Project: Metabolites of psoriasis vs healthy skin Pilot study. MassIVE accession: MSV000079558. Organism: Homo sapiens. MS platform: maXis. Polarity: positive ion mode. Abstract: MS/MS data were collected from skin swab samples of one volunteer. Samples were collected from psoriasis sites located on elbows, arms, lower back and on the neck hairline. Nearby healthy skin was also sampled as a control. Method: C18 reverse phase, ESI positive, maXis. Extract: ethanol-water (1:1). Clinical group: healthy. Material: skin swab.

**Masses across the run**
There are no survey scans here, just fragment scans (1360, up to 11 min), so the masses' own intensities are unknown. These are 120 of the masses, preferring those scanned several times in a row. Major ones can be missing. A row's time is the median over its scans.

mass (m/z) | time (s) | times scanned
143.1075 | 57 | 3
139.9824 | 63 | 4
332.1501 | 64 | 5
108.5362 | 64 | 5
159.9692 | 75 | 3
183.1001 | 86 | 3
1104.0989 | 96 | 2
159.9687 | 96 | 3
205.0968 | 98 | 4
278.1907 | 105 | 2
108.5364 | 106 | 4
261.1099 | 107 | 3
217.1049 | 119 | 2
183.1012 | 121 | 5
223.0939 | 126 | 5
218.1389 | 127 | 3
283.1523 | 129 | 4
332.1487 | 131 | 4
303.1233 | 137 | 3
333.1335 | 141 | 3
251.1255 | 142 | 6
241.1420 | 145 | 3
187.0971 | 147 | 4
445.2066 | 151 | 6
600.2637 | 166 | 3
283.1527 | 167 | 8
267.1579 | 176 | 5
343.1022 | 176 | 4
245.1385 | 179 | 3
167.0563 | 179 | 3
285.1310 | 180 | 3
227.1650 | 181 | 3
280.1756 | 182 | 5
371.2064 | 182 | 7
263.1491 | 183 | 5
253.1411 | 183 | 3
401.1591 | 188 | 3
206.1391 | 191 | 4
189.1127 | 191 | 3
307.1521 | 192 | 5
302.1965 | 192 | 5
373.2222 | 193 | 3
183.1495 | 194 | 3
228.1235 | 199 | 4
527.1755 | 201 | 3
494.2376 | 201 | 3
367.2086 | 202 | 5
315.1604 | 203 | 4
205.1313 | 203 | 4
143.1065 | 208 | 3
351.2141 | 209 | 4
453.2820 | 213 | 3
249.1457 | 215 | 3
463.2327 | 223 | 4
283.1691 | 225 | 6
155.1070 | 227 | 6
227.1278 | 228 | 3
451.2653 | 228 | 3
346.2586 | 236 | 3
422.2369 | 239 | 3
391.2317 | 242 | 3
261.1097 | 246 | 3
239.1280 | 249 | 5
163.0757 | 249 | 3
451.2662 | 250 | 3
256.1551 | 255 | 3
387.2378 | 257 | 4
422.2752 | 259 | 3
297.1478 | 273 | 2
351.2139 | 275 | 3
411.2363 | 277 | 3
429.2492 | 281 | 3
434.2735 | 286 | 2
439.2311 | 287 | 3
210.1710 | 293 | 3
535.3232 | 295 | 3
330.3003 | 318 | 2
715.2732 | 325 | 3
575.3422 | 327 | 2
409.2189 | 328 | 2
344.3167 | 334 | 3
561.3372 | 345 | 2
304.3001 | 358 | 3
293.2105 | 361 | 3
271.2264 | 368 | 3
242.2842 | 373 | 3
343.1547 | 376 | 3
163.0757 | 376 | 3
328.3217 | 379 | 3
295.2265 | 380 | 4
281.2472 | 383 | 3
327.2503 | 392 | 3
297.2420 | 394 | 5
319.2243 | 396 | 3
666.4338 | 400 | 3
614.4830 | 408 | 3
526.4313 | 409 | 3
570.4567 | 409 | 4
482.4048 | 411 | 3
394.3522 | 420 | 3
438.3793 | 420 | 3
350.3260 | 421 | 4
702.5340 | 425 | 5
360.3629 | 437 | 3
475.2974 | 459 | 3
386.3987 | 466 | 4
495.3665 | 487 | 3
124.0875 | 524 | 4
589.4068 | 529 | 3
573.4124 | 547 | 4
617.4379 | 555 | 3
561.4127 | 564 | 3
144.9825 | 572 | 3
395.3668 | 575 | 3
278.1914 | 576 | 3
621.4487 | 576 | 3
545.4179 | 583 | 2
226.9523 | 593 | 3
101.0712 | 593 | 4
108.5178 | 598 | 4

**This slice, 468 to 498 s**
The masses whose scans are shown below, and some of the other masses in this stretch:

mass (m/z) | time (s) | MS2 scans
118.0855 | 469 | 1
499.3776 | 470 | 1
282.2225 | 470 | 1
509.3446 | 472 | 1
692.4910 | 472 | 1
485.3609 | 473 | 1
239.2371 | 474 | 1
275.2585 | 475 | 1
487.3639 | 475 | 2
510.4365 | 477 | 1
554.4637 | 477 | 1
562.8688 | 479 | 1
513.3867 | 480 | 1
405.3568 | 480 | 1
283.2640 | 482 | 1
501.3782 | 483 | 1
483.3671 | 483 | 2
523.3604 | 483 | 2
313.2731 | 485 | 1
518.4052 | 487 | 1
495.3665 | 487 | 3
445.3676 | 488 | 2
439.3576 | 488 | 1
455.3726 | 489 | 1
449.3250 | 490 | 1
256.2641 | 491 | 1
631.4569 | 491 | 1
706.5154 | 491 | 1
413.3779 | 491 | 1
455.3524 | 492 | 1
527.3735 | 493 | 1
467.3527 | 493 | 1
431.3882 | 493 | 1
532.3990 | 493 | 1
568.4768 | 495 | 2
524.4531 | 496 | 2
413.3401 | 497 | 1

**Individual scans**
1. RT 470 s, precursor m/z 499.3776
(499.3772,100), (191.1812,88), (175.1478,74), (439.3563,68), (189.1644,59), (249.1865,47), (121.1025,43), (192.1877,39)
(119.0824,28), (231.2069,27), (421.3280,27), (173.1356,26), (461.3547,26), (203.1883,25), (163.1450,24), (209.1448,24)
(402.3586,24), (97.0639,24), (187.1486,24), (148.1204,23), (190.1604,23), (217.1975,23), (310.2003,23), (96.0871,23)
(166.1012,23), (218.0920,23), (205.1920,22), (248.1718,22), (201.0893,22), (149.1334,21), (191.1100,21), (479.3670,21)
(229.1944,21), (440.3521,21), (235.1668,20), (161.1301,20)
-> Best ion formula, uncertain: C32H51O4+.

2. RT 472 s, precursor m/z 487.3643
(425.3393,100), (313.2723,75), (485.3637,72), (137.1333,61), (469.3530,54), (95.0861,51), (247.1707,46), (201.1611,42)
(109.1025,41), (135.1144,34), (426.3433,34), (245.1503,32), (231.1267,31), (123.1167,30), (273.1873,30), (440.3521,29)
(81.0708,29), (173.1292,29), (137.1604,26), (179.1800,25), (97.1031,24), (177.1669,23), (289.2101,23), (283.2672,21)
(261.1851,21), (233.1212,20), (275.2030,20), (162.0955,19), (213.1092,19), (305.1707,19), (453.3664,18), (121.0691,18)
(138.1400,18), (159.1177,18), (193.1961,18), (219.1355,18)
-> Mass differences fit H2O to 469.3530. Low-mass fragments fit 123.1167 C9H15+, 95.0861 C7H11+.

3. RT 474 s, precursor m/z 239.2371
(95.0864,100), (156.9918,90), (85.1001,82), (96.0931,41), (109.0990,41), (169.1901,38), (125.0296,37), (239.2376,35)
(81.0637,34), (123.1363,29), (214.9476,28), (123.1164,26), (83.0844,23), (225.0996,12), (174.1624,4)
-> Ion formula C16H31O+; adduct and structure open. A better scan would help confirm this.

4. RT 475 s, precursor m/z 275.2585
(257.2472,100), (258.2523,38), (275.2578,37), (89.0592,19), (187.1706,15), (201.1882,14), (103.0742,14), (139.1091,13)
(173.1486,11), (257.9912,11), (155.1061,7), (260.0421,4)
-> Ion formula C16H35O3+; adduct and structure open. Another ion of the same compound would help confirm this. Confidence 0.92.
Peaks: 257.2472 C16H33O2+ (loss of H2O) | 275.2578 precursor

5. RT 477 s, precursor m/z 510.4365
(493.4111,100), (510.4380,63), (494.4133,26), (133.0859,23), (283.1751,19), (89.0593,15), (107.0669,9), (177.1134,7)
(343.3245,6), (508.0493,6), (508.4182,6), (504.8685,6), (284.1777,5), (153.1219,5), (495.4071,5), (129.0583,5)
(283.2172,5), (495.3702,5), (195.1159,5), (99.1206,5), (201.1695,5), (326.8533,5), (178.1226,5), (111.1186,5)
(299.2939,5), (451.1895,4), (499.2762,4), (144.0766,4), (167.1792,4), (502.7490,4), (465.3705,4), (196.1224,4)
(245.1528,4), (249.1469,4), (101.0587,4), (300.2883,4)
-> Low-mass fragments fit 133.0859 C6H13O3+, 89.0593 C4H9O2+. Possible markers: 133.0859 (polyethylene glycol unit).

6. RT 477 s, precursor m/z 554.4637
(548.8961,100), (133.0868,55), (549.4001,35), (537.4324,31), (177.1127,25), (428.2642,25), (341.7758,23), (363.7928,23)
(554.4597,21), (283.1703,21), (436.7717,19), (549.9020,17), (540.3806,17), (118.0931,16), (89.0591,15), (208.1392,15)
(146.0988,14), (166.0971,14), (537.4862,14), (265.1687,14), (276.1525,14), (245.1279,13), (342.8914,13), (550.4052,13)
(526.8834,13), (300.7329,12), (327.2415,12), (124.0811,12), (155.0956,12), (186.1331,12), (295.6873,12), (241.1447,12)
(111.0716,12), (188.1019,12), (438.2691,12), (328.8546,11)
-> Low-mass fragments fit 166.0971 C8H12N3O+, 89.0591 C4H9O2+. Possible markers: 89.0591 (polyethylene glycol unit).

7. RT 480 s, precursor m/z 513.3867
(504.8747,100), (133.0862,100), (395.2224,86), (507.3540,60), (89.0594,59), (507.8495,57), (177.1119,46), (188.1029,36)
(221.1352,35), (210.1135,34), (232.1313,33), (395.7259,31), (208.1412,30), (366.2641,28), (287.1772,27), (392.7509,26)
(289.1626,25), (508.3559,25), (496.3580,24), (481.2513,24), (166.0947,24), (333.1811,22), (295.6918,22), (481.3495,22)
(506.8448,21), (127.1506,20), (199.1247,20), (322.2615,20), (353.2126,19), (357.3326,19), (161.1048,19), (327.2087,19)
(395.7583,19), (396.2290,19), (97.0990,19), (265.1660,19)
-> Mass differences fit NH3 to 496.3580. Low-mass fragments fit 133.0862 C6H13O3+, 89.0594 C4H9O2+. Possible markers: 133.0862 (polyethylene glycol unit), 89.0594 (polyethylene glycol unit).

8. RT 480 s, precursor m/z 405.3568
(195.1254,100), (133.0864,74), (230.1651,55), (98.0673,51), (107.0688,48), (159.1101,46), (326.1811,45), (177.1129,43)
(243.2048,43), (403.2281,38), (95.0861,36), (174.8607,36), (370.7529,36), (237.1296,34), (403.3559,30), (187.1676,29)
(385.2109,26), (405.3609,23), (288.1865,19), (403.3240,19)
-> Low-mass fragments fit 133.0864 C6H13O3+, 95.0861 C7H11+. Possible markers: 133.0864 (polyethylene glycol unit).

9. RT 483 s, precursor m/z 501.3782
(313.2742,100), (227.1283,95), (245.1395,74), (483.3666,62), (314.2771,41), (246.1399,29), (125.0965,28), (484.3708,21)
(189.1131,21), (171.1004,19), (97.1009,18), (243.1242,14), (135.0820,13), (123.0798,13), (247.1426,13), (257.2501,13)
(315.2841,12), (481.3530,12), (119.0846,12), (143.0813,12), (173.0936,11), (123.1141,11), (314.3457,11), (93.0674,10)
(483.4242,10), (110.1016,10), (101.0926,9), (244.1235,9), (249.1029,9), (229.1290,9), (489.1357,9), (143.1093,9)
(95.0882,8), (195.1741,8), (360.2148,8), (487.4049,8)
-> Best ion formula, uncertain: C28H53O7+.

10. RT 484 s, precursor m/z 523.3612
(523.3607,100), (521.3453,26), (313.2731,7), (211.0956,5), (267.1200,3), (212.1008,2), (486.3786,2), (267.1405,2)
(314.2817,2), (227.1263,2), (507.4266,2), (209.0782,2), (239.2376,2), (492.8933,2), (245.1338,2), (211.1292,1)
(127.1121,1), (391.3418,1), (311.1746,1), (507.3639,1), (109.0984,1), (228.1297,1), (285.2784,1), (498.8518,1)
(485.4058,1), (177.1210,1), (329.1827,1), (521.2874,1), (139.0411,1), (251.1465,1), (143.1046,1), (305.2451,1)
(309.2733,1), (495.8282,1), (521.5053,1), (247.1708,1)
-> Best ion formula, uncertain: C28H52NaO7+. Another ion of the same compound would help confirm this.

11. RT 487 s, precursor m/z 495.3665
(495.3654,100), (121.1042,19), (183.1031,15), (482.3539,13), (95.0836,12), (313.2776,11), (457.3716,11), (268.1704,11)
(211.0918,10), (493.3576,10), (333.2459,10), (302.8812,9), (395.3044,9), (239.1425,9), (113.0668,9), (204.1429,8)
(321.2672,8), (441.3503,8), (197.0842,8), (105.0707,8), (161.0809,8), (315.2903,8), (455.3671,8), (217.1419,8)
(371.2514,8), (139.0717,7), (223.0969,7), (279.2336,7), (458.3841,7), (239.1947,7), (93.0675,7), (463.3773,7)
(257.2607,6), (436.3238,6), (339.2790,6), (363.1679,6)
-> Ion formula C27H52NaO6+; adduct and structure open. Another ion of the same compound would help confirm this.

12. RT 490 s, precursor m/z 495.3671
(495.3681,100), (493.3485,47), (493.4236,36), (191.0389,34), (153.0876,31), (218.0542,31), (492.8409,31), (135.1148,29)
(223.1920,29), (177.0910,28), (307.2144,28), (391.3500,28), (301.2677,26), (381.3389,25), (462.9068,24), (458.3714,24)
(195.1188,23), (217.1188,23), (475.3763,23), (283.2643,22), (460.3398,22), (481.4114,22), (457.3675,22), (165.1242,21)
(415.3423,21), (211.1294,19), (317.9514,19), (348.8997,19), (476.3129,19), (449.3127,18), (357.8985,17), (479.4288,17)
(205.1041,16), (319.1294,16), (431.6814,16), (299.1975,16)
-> Best ion formula, uncertain: C27H52NaO6+. Another ion of the same compound would help confirm this.

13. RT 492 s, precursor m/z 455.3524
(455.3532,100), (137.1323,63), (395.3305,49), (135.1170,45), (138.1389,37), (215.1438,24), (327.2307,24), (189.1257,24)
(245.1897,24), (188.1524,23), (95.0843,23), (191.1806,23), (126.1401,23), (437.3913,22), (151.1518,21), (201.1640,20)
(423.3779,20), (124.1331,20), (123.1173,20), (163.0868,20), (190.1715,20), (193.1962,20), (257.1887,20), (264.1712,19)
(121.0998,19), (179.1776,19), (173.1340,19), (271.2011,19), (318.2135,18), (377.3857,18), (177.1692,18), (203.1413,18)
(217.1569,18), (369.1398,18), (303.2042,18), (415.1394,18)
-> Ion formula C30H47O3+; adduct and structure open.

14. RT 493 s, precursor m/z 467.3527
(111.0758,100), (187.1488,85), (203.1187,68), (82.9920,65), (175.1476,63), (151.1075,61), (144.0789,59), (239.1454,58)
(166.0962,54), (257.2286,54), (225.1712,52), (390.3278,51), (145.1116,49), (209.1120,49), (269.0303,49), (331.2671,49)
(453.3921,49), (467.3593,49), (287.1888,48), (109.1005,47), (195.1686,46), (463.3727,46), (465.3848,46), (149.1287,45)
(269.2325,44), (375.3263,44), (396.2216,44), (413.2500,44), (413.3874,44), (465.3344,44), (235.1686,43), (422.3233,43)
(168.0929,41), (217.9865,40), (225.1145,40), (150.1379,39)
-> Best ion formula, uncertain: C31H47O3+. Some main peaks are unassigned, so the spectrum may be mixed.

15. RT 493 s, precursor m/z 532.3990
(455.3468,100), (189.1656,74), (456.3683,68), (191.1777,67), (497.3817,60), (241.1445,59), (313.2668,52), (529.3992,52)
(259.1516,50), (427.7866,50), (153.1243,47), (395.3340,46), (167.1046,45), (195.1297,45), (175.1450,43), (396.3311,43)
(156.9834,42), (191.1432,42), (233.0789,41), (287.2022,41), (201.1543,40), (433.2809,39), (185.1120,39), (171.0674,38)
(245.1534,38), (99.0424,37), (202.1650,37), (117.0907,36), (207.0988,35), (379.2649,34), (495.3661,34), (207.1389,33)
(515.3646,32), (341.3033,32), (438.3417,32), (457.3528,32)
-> Best ion formula, uncertain: C32H54NO5+. A better scan would help confirm this. Some main peaks are unassigned, so the spectrum may be mixed.

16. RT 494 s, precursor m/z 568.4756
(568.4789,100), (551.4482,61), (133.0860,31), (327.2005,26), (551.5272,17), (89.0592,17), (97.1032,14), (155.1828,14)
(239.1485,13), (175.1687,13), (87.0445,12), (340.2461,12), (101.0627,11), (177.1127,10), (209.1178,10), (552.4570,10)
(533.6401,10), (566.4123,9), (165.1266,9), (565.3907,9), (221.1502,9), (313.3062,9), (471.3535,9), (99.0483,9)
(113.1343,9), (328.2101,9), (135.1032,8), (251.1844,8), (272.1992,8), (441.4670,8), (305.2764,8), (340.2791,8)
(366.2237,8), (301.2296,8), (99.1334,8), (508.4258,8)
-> Mass differences fit NH3 to 551.4482. Low-mass fragments fit 133.0860 C6H13O3+, 89.0592 C4H9O2+, 87.0445 C4H7O2+. Possible markers: 133.0860 (polyethylene glycol unit), 89.0592 (polyethylene glycol unit).

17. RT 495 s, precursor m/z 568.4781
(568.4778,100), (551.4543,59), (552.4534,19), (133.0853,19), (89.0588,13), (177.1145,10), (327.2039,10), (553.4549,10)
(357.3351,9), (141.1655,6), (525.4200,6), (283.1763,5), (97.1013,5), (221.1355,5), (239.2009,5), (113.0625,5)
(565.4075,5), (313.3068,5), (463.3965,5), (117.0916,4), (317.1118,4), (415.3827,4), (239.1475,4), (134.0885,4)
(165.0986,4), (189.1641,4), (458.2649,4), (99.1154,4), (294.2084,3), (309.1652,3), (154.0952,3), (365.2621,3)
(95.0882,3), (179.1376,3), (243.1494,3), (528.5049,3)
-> Best ion formula, uncertain: C30H66NO8+. A better scan would help confirm this.

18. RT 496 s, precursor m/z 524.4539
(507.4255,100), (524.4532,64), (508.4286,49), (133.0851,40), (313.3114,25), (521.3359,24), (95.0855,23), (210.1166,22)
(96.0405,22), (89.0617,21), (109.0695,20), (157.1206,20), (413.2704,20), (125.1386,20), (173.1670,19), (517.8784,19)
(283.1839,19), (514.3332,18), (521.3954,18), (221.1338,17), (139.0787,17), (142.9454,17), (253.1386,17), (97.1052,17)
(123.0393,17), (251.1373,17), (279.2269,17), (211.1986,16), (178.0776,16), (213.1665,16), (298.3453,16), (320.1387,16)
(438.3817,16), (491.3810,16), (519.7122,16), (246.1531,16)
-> Ion formula C28H62NO7+; adduct and structure open. A better scan would help confirm this. Some main peaks are unassigned, so the spectrum may be mixed.

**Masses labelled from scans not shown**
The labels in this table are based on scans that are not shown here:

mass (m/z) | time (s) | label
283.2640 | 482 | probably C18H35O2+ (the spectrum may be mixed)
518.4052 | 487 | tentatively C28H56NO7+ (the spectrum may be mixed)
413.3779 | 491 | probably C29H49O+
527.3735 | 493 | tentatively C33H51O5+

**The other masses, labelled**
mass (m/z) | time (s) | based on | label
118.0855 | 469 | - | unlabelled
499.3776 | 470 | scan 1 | tentatively C32H51O4+
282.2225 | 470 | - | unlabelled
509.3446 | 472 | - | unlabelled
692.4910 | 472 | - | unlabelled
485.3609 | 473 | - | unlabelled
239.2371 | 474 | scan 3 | probably C16H31O+
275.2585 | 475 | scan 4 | probably C16H35O3+
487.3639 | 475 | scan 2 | unlabelled
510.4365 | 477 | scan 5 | unlabelled
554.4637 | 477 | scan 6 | unlabelled
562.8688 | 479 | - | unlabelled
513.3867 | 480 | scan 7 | unlabelled
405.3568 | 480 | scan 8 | unlabelled
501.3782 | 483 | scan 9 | tentatively C28H53O7+
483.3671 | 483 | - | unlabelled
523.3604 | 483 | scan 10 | tentatively C28H52NaO7+
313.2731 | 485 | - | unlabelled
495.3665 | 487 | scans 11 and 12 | probably C27H52NaO6+
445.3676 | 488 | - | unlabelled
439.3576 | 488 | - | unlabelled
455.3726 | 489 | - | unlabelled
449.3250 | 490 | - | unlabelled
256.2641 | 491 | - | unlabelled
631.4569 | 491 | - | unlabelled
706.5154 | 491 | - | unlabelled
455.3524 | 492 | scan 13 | probably C30H47O3+
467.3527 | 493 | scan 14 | tentatively C31H47O3+ (the spectrum may be mixed)
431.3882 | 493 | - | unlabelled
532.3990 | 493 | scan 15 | tentatively C32H54NO5+ (the spectrum may be mixed)
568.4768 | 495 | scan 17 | tentatively C30H66NO8+
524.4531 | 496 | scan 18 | probably C28H62NO7+ (the spectrum may be mixed)
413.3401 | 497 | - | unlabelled